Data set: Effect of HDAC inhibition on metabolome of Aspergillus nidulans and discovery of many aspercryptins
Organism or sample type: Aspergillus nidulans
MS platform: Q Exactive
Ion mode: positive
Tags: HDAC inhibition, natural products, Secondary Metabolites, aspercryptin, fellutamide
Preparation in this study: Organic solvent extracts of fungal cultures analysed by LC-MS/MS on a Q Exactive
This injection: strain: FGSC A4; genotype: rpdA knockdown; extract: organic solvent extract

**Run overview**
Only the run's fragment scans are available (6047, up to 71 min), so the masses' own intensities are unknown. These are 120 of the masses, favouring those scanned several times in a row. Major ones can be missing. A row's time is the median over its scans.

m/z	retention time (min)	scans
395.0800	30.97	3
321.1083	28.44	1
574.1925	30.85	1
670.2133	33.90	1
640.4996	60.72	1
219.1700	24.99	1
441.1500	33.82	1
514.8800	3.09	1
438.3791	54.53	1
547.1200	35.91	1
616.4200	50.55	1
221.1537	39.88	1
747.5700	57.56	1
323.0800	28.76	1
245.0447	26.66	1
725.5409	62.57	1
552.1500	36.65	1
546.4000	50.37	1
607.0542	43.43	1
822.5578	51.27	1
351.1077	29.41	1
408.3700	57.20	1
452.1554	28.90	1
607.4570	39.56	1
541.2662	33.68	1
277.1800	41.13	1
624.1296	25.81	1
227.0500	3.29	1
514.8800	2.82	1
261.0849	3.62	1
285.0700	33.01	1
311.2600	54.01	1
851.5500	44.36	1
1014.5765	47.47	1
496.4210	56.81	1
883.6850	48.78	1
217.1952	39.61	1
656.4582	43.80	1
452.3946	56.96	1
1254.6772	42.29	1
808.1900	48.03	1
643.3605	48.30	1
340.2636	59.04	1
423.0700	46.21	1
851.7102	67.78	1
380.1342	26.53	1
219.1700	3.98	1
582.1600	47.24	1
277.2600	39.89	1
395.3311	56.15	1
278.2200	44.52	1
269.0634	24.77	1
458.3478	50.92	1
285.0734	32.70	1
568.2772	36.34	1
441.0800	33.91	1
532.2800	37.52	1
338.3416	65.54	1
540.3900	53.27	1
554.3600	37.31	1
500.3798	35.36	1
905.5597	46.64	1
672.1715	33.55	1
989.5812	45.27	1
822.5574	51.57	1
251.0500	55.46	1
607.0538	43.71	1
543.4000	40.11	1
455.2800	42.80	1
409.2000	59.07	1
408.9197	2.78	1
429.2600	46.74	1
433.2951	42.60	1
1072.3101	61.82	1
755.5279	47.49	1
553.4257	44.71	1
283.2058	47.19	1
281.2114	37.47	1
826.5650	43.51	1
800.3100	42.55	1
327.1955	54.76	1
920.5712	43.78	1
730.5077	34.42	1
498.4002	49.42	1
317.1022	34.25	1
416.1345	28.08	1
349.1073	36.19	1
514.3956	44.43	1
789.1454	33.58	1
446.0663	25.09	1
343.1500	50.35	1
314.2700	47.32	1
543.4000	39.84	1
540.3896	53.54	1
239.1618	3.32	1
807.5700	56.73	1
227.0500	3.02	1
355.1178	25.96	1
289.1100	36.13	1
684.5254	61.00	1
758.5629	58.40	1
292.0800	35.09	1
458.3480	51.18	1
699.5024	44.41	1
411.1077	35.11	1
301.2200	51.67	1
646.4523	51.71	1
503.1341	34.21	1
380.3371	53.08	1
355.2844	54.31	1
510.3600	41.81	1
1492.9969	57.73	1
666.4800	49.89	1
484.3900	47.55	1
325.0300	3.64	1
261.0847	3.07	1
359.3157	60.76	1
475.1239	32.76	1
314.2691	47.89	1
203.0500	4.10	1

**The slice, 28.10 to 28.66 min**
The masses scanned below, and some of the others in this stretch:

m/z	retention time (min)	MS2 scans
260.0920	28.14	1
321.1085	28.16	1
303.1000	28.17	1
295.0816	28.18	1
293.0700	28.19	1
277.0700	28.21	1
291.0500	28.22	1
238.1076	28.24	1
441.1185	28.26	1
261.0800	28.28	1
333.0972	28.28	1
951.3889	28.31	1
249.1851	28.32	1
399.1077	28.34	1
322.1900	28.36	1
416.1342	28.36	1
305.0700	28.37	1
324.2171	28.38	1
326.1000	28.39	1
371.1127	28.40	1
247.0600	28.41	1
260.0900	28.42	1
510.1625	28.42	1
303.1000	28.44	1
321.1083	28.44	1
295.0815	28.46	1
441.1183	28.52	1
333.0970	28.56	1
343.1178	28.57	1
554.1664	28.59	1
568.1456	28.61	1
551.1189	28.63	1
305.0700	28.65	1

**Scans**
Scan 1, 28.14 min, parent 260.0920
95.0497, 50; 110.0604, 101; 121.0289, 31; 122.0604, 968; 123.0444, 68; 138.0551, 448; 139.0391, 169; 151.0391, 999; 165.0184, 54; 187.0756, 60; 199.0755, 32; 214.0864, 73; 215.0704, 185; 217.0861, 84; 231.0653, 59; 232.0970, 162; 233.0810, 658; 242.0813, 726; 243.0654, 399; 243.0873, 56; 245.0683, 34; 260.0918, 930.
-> The ion is C14H14NO4+. (p = 1.00).
Peak assignments:
260.0918: C14H14NO4+ (precursor)
243.0654: C14H11O4+
242.0813: C14H12NO3+
233.0810: C13H13O4+
232.0970: C13H14NO3+
231.0653: C13H11O4+
217.0861: C13H13O3+
215.0704: C13H11O3+
214.0864: C13H12NO2+
187.0756: C12H11O2+
165.0184: C8H5O4+
151.0391: C8H7O3+
139.0391: C7H7O3+
138.0551: C7H8NO2+
123.0444: C7H7O2+
122.0604: C7H8NO+
110.0604: C6H8NO+
95.0497: C6H7O+

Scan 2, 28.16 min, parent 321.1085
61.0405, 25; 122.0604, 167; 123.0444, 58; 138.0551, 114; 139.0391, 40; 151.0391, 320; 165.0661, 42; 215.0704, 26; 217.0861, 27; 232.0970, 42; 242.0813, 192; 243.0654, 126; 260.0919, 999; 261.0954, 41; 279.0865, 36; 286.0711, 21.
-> Best formula C15H16N2O6 as [M+H]+; not identified further.
Peak assignments:
260.0919: C14H14NO4+
243.0654: C14H11O4+
242.0813: C14H12NO3+
232.0970: C13H14NO3+
165.0661: C8H9N2O2+
151.0391: C8H7O3+
138.0551: C7H8NO2+
123.0444: C7H7O2+
122.0604: C7H8NO+

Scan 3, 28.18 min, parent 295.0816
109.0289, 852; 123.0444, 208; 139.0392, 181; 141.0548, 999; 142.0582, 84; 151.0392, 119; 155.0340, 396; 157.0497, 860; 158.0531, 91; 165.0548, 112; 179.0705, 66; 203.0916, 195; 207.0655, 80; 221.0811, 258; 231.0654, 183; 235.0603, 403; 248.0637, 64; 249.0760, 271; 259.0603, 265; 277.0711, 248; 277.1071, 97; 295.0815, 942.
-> The ion is C14H15O7+. (p = 0.99).
Peak assignments:
295.0815: C14H15O7+ (precursor)
277.0711: C14H13O6+
259.0603: C14H11O5+
249.0760: C13H13O5+
235.0603: C12H11O5+
231.0654: C13H11O4+
221.0811: C12H13O4+
207.0655: C11H11O4+
179.0705: C10H11O3+
165.0548: C9H9O3+
157.0497: C7H9O4+
155.0340: C7H7O4+
151.0392: C8H7O3+
141.0548: C7H9O3+
139.0392: C7H7O3+
123.0444: C7H7O2+
109.0289: C6H5O2+

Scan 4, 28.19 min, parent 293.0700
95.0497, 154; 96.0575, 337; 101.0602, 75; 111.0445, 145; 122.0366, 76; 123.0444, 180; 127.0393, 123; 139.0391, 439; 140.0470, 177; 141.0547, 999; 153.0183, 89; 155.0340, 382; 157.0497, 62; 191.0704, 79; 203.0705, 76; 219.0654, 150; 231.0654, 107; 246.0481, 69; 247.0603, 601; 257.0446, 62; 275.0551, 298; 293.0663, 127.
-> By mass alone: 141.0547 C7H9O3+, 139.0391 C7H7O3+, 127.0393 C6H7O3+, 123.0444 C7H7O2+, 111.0445 C6H7O2+, 101.0602 C5H9O2+, 95.0497 C6H7O+.

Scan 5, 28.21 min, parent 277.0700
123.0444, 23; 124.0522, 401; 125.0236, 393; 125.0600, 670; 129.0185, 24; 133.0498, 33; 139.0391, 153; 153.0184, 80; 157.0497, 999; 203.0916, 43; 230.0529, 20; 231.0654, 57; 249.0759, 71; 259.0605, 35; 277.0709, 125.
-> Ion formula probably C14H13O6+. (p = 0.53).
Peak assignments:
277.0709: C14H13O6+ (precursor)
249.0759: C13H13O5+
231.0654: C13H11O4+
157.0497: C7H9O4+
153.0184: C7H5O4+
139.0391: C7H7O3+
125.0600: C7H9O2+
125.0236: C6H5O3+
124.0522: C7H8O2+•

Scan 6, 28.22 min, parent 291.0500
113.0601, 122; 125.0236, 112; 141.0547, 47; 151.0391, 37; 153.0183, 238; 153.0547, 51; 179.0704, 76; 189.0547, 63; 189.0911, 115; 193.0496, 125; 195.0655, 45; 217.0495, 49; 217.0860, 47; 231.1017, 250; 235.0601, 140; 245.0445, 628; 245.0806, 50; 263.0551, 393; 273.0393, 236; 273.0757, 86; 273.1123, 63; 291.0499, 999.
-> C14H11O7+; most likely C14H10O7 as [M+H]+. No structure assigned. (p = 0.82).
Peak assignments:
291.0499: C14H11O7+ (precursor)
273.0393: C14H9O6+
263.0551: C13H11O6+
245.0445: C13H9O5+
235.0601: C12H11O5+
217.0495: C12H9O4+
193.0496: C10H9O4+
189.0547: C11H9O3+
153.0183: C7H5O4+
151.0391: C8H7O3+
125.0236: C6H5O3+

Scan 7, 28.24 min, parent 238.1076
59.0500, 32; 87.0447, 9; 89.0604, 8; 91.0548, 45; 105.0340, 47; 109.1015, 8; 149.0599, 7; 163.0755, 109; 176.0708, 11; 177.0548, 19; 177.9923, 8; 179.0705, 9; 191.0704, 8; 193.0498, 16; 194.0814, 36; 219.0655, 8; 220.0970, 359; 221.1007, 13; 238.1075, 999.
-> The ion is C12H16NO4+. (p = 1.00).
Peak assignments:
238.1075: C12H16NO4+ (precursor)
220.0970: C12H14NO3+
194.0814: C10H12NO3+
193.0498: C10H9O4+
177.0548: C10H9O3+
163.0755: C10H11O2+
105.0340: C7H5O+
91.0548: C7H7+
59.0500: C3H7O+

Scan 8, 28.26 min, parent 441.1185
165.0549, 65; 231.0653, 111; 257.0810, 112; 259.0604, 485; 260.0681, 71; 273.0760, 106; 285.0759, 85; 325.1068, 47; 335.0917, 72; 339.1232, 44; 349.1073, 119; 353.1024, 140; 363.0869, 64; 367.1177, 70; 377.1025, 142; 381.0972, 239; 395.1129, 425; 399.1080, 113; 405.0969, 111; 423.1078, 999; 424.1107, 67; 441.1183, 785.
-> The ion is C23H21O9+. (p = 1.00).
Peak assignments:
441.1183: C23H21O9+ (precursor)
423.1078: C23H19O8+
405.0969: C23H17O7+
399.1080: C21H19O8+
395.1129: C22H19O7+
381.0972: C21H17O7+
377.1025: C22H17O6+
367.1177: C21H19O6+
363.0869: C21H15O6+
353.1024: C20H17O6+
349.1073: C21H17O5+
339.1232: C20H19O5+
335.0917: C20H15O5+
285.0759: C16H13O5+
273.0760: C15H13O5+
259.0604: C14H11O5+
257.0810: C15H13O4+
231.0653: C13H11O4+
165.0549: C9H9O3+

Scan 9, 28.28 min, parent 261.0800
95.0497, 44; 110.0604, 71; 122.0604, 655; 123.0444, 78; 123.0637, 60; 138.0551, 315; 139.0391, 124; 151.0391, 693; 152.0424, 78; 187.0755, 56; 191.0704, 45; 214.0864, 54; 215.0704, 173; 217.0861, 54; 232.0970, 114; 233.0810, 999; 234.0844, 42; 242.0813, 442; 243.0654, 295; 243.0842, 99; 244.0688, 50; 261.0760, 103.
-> Likely calcium adduct ion: CaC10H20NO2Cl+. (p = 0.58)

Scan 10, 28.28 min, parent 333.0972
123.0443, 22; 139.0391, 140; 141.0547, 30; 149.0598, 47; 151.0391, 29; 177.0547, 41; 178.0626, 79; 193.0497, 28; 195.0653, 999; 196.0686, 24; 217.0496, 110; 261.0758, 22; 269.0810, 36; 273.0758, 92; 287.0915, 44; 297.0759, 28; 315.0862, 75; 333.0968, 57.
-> C17H17O7+; most likely C17H16O7 as [M+H]+. No structure assigned. (p = 0.93).
Peak assignments:
333.0968: C17H17O7+ (precursor)
315.0862: C17H15O6+
287.0915: C16H15O5+
273.0758: C15H13O5+
217.0496: C12H9O4+
195.0653: C10H11O4+
177.0547: C10H9O3+
149.0598: C9H9O2+
139.0391: C7H7O3+

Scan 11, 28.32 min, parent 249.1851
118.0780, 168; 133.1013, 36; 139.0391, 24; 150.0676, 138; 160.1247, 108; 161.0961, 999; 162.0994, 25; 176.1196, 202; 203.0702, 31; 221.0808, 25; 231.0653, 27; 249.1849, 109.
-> The ion is C16H25O2+. (p = 0.98).
Peak assignments:
249.1849: C16H25O2+ (precursor)
176.1196: C12H16O+•
161.0961: C11H13O+
160.1247: C12H16+•
150.0676: C9H10O2+•
118.0780: C9H10+•

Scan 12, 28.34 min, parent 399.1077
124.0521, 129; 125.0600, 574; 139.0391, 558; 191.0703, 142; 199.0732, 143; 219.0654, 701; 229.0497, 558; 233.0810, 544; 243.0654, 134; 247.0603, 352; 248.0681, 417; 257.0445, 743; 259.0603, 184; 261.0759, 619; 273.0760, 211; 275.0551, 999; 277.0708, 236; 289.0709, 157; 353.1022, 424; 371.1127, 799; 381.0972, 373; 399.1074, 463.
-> The ion is C21H19O8+. (p = 0.99).
Peak assignments:
399.1074: C21H19O8+ (precursor)
381.0972: C21H17O7+
371.1127: C20H19O7+
353.1022: C20H17O6+
289.0709: C15H13O6+
277.0708: C14H13O6+
275.0551: C14H11O6+
273.0760: C15H13O5+
261.0759: C14H13O5+
259.0603: C14H11O5+
257.0445: C14H9O5+
248.0681: C13H12O5+•
247.0603: C13H11O5+
243.0654: C14H11O4+
233.0810: C13H13O4+
229.0497: C13H9O4+
219.0654: C12H11O4+
191.0703: C11H11O3+
139.0391: C7H7O3+
125.0600: C7H9O2+
124.0521: C7H8O2+•

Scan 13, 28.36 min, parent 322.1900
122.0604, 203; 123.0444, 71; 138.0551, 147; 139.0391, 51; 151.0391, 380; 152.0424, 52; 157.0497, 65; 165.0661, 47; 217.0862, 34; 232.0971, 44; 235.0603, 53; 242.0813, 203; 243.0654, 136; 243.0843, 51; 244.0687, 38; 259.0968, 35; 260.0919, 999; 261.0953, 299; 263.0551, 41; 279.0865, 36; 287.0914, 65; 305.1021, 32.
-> By mass alone: 122.0604 C7H8NO+.

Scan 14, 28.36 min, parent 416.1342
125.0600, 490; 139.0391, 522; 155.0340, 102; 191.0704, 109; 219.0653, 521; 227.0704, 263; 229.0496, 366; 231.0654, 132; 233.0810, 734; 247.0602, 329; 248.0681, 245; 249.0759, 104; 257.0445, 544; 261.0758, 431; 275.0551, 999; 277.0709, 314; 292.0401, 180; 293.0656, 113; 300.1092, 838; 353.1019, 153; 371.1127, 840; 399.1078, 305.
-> The ion is C21H22NO8+. (p = 0.99).
Peak assignments:
399.1078: C21H19O8+
371.1127: C20H19O7+
353.1019: C20H17O6+
300.1092: C13H18NO7+
293.0656: C14H13O7+
277.0709: C14H13O6+
275.0551: C14H11O6+
261.0758: C14H13O5+
257.0445: C14H9O5+
249.0759: C13H13O5+
248.0681: C13H12O5+•
247.0602: C13H11O5+
233.0810: C13H13O4+
231.0654: C13H11O4+
229.0496: C13H9O4+
227.0704: C14H11O3+
219.0653: C12H11O4+
191.0704: C11H11O3+
155.0340: C7H7O4+
139.0391: C7H7O3+
125.0600: C7H9O2+

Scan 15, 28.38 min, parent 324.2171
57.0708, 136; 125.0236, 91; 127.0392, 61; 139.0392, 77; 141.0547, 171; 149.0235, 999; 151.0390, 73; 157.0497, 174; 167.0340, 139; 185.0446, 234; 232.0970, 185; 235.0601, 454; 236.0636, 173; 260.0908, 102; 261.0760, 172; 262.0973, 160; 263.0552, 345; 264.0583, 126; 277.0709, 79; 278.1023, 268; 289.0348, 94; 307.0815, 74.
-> [M+NH4]+ of C18H26O4; a weak lead is Dipentyl phthalate, CCCCCOC(=O)c1ccccc1C(=O)OCCCCC or something close to it. Much of the strong signal is not assigned to this ion.

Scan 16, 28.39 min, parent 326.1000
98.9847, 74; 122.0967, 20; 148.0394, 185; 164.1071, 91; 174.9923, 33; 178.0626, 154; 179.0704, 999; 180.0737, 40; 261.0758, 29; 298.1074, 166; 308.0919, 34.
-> Tentative formulas, best first: C16H17NNaO5+, score 0.43. By mass alone: 164.1071 C10H14NO+, 148.0394 C8H6NO2+.

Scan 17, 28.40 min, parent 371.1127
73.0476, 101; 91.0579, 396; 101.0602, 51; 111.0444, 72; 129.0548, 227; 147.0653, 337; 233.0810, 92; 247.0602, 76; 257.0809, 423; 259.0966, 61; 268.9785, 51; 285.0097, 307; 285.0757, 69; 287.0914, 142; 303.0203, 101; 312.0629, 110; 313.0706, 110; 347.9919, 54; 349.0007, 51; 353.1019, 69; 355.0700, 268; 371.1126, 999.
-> C20H19O7+; most likely C20H18O7 as [M+H]+. No structure assigned. (p = 0.83).
Peak assignments:
371.1126: C20H19O7+ (precursor)
353.1019: C20H17O6+
313.0706: C17H13O6+
312.0629: C17H12O6+•
287.0914: C16H15O5+
285.0757: C16H13O5+
259.0966: C15H15O4+
257.0809: C15H13O4+
247.0602: C13H11O5+
233.0810: C13H13O4+
147.0653: C6H11O4+
129.0548: C6H9O3+
111.0444: C6H7O2+
101.0602: C5H9O2+

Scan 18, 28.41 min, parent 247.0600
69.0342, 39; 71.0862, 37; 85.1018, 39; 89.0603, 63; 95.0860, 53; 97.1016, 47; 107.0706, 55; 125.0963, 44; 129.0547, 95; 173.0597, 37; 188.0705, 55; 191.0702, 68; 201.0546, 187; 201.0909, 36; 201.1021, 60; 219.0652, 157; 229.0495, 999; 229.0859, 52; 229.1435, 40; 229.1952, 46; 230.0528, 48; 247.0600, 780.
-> The ion is C13H11O5+. (p = 1.00).
Peak assignments:
247.0600: C13H11O5+ (precursor)
229.0495: C13H9O4+
219.0652: C12H11O4+
201.0546: C12H9O3+
191.0702: C11H11O3+

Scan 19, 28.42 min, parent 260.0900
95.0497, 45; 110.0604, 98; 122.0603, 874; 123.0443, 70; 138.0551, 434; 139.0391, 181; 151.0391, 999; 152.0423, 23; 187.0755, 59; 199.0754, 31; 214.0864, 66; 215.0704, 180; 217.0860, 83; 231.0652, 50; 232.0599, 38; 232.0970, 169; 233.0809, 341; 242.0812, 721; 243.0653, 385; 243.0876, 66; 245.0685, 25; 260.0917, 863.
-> Losses from the precursor: NH3 to 243.0653, H2O to 242.0812, HCN to 233.0809. By mass alone: 139.0391 C7H7O3+, 138.0551 C7H8NO2+, 123.0443 C7H7O2+, 122.0603 C7H8NO+, 110.0604 C6H8NO+.

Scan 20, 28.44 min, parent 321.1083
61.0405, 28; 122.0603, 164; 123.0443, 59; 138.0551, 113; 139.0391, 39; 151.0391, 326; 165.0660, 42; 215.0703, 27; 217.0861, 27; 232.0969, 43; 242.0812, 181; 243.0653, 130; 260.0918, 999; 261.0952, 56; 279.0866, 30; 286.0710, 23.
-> Level 4: C15H16N2O6 | [M+H]+.
Peak assignments:
260.0918: C14H14NO4+
243.0653: C14H11O4+
242.0812: C14H12NO3+
232.0969: C13H14NO3+
165.0660: C8H9N2O2+
151.0391: C8H7O3+
138.0551: C7H8NO2+
123.0443: C7H7O2+
122.0603: C7H8NO+

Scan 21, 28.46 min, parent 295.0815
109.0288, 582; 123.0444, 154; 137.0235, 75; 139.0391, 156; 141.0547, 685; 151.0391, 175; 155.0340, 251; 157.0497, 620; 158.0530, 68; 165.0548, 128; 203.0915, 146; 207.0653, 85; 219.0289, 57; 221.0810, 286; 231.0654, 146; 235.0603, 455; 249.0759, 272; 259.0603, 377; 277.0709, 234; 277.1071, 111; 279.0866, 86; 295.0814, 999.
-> The ion is C14H15O7+. (p = 0.99).
Peak assignments:
295.0814: C14H15O7+ (precursor)
277.0709: C14H13O6+
259.0603: C14H11O5+
249.0759: C13H13O5+
235.0603: C12H11O5+
231.0654: C13H11O4+
221.0810: C12H13O4+
219.0289: C11H7O5+
207.0653: C11H11O4+
165.0548: C9H9O3+
157.0497: C7H9O4+
155.0340: C7H7O4+
151.0391: C8H7O3+
141.0547: C7H9O3+
139.0391: C7H7O3+
137.0235: C7H5O3+
123.0444: C7H7O2+
109.0288: C6H5O2+

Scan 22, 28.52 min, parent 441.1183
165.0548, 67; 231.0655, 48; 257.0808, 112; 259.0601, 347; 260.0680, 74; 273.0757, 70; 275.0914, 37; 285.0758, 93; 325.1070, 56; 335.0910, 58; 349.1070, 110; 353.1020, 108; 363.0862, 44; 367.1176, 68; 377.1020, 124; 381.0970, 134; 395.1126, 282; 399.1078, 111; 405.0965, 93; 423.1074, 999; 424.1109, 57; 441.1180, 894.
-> C23H21O9+; most likely C23H20O9 as [M+H]+. No structure assigned. (p = 0.93).
Peak assignments:
441.1180: C23H21O9+ (precursor)
423.1074: C23H19O8+
399.1078: C21H19O8+
395.1126: C22H19O7+
381.0970: C21H17O7+
377.1020: C22H17O6+
367.1176: C21H19O6+
353.1020: C20H17O6+
349.1070: C21H17O5+
325.1070: C19H17O5+
285.0758: C16H13O5+
259.0601: C14H11O5+
257.0808: C15H13O4+
231.0655: C13H11O4+
165.0548: C9H9O3+

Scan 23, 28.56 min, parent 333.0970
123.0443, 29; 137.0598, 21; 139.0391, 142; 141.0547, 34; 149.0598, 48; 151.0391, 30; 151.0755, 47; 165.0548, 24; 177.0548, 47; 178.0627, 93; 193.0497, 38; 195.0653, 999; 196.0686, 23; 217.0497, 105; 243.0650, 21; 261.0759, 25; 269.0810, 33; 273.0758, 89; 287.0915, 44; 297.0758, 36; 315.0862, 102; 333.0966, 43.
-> C17H17O7+; most likely C17H16O7 as [M+H]+. No structure assigned. (p = 0.93).
Peak assignments:
333.0966: C17H17O7+ (precursor)
287.0915: C16H15O5+
273.0758: C15H13O5+
217.0497: C12H9O4+
195.0653: C10H11O4+
177.0548: C10H9O3+
151.0755: C9H11O2+
149.0598: C9H9O2+
139.0391: C7H7O3+

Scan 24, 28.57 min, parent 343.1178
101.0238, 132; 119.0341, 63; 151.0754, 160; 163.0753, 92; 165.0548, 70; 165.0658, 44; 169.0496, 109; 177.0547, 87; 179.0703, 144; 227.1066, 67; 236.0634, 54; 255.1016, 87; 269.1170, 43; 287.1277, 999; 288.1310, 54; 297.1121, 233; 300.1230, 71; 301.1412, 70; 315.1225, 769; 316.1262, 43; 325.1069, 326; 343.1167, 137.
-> C19H19O6+; most likely C19H18O6 as [M+H]+. No structure assigned.

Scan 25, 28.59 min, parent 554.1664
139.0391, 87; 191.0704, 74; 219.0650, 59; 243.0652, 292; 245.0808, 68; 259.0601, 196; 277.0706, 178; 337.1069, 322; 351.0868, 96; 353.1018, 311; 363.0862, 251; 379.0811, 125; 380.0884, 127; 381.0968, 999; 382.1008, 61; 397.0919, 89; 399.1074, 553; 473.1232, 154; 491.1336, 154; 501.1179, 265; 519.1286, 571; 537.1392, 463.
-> C28H28NO11+; most likely C28H24O11 as [M+NH4]+. No structure assigned. (p = 0.98).
Peak assignments:
537.1392: C28H25O11+
519.1286: C28H23O10+
501.1179: C28H21O9+
491.1336: C27H23O9+
473.1232: C27H21O8+
399.1074: C21H19O8+
397.0919: C21H17O8+
381.0968: C21H17O7+
363.0862: C21H15O6+
351.0868: C20H15O6+
277.0706: C14H13O6+
259.0601: C14H11O5+
245.0808: C14H13O4+
243.0652: C14H11O4+
219.0650: C12H11O4+
191.0704: C11H11O3+
139.0391: C7H7O3+

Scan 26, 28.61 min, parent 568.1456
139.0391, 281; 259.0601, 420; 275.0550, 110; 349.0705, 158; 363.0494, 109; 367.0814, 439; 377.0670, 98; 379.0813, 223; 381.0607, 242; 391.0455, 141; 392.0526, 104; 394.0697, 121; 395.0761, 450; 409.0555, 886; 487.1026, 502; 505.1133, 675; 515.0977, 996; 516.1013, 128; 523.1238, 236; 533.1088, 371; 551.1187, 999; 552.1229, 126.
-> The ion is C28H26NO12+. (p = 0.91).
Peak assignments:
551.1187: C28H23O12+
533.1088: C28H21O11+
523.1238: C27H23O11+
515.0977: C28H19O10+
505.1133: C27H21O10+
487.1026: C27H19O9+
409.0555: C21H13O9+
395.0761: C21H15O8+
394.0697: C21H14O8+•
392.0526: C21H12O8+•
391.0455: C21H11O8+
381.0607: C20H13O8+
379.0813: C21H15O7+
377.0670: C21H13O7+
367.0814: C20H15O7+
275.0550: C14H11O6+
259.0601: C14H11O5+
139.0391: C7H7O3+

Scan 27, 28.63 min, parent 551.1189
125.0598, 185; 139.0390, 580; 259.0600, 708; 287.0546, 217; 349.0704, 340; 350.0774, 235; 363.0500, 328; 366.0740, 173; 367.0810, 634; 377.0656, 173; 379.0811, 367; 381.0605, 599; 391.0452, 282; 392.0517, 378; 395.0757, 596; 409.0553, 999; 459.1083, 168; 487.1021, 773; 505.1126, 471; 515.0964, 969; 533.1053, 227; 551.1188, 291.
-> Ion formula probably C28H23O12+.

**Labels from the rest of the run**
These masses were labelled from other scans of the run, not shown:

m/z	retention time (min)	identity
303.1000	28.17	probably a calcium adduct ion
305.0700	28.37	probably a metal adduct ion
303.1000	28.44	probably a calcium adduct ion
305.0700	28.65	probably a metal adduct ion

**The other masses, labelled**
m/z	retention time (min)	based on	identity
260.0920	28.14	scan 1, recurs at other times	C14H14NO4+ (perhaps background, or a peak's tail)
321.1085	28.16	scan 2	probably C15H16N2O6 [M+H]+
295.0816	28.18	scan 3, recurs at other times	C14H15O7+ (perhaps background, or a peak's tail)
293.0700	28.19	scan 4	no label
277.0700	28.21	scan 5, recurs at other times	tentatively C14H13O6+ (perhaps background, or a peak's tail)
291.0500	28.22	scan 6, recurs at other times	probably C14H10O7 [M+H]+ (perhaps background, or a peak's tail)
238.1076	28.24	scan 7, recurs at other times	C12H16NO4+ (perhaps background, or a peak's tail)
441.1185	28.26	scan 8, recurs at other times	C23H21O9+ (perhaps background, or a peak's tail)
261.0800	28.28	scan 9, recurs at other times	probably a calcium adduct ion (perhaps background, or a peak's tail)
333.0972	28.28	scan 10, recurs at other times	probably C17H16O7 [M+H]+ (perhaps background, or a peak's tail)
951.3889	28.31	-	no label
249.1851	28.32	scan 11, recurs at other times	C16H25O2+ (perhaps background, or a peak's tail)
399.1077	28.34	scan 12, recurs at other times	C21H19O8+ (perhaps background, or a peak's tail)
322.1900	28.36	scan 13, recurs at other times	no label (perhaps background, or a peak's tail)
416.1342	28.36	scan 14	C21H22NO8+
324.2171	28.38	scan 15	tentatively Dipentyl phthalate or an isomer, C18H26O4 [M+NH4]+ (the spectrum may be mixed), usually a lab contaminant
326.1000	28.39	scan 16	no label
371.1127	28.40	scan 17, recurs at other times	probably C20H18O7 [M+H]+ (perhaps background, or a peak's tail)
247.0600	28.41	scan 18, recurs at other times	C13H11O5+ (perhaps background, or a peak's tail)
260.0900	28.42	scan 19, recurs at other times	no label (perhaps background, or a peak's tail)
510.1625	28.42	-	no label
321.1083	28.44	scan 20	probably C15H16N2O6 [M+H]+
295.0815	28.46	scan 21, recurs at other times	C14H15O7+ (perhaps background, or a peak's tail)
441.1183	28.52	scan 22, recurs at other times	probably C23H20O9 [M+H]+ (perhaps background, or a peak's tail)
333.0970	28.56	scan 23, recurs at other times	probably C17H16O7 [M+H]+ (perhaps background, or a peak's tail)
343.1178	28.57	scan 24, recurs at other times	probably C19H18O6 [M+H]+ (perhaps background, or a peak's tail)
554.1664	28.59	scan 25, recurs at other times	probably C28H24O11 [M+NH4]+ (perhaps background, or a peak's tail)
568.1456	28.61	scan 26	C28H26NO12+
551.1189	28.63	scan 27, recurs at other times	tentatively C28H23O12+ (perhaps background, or a peak's tail)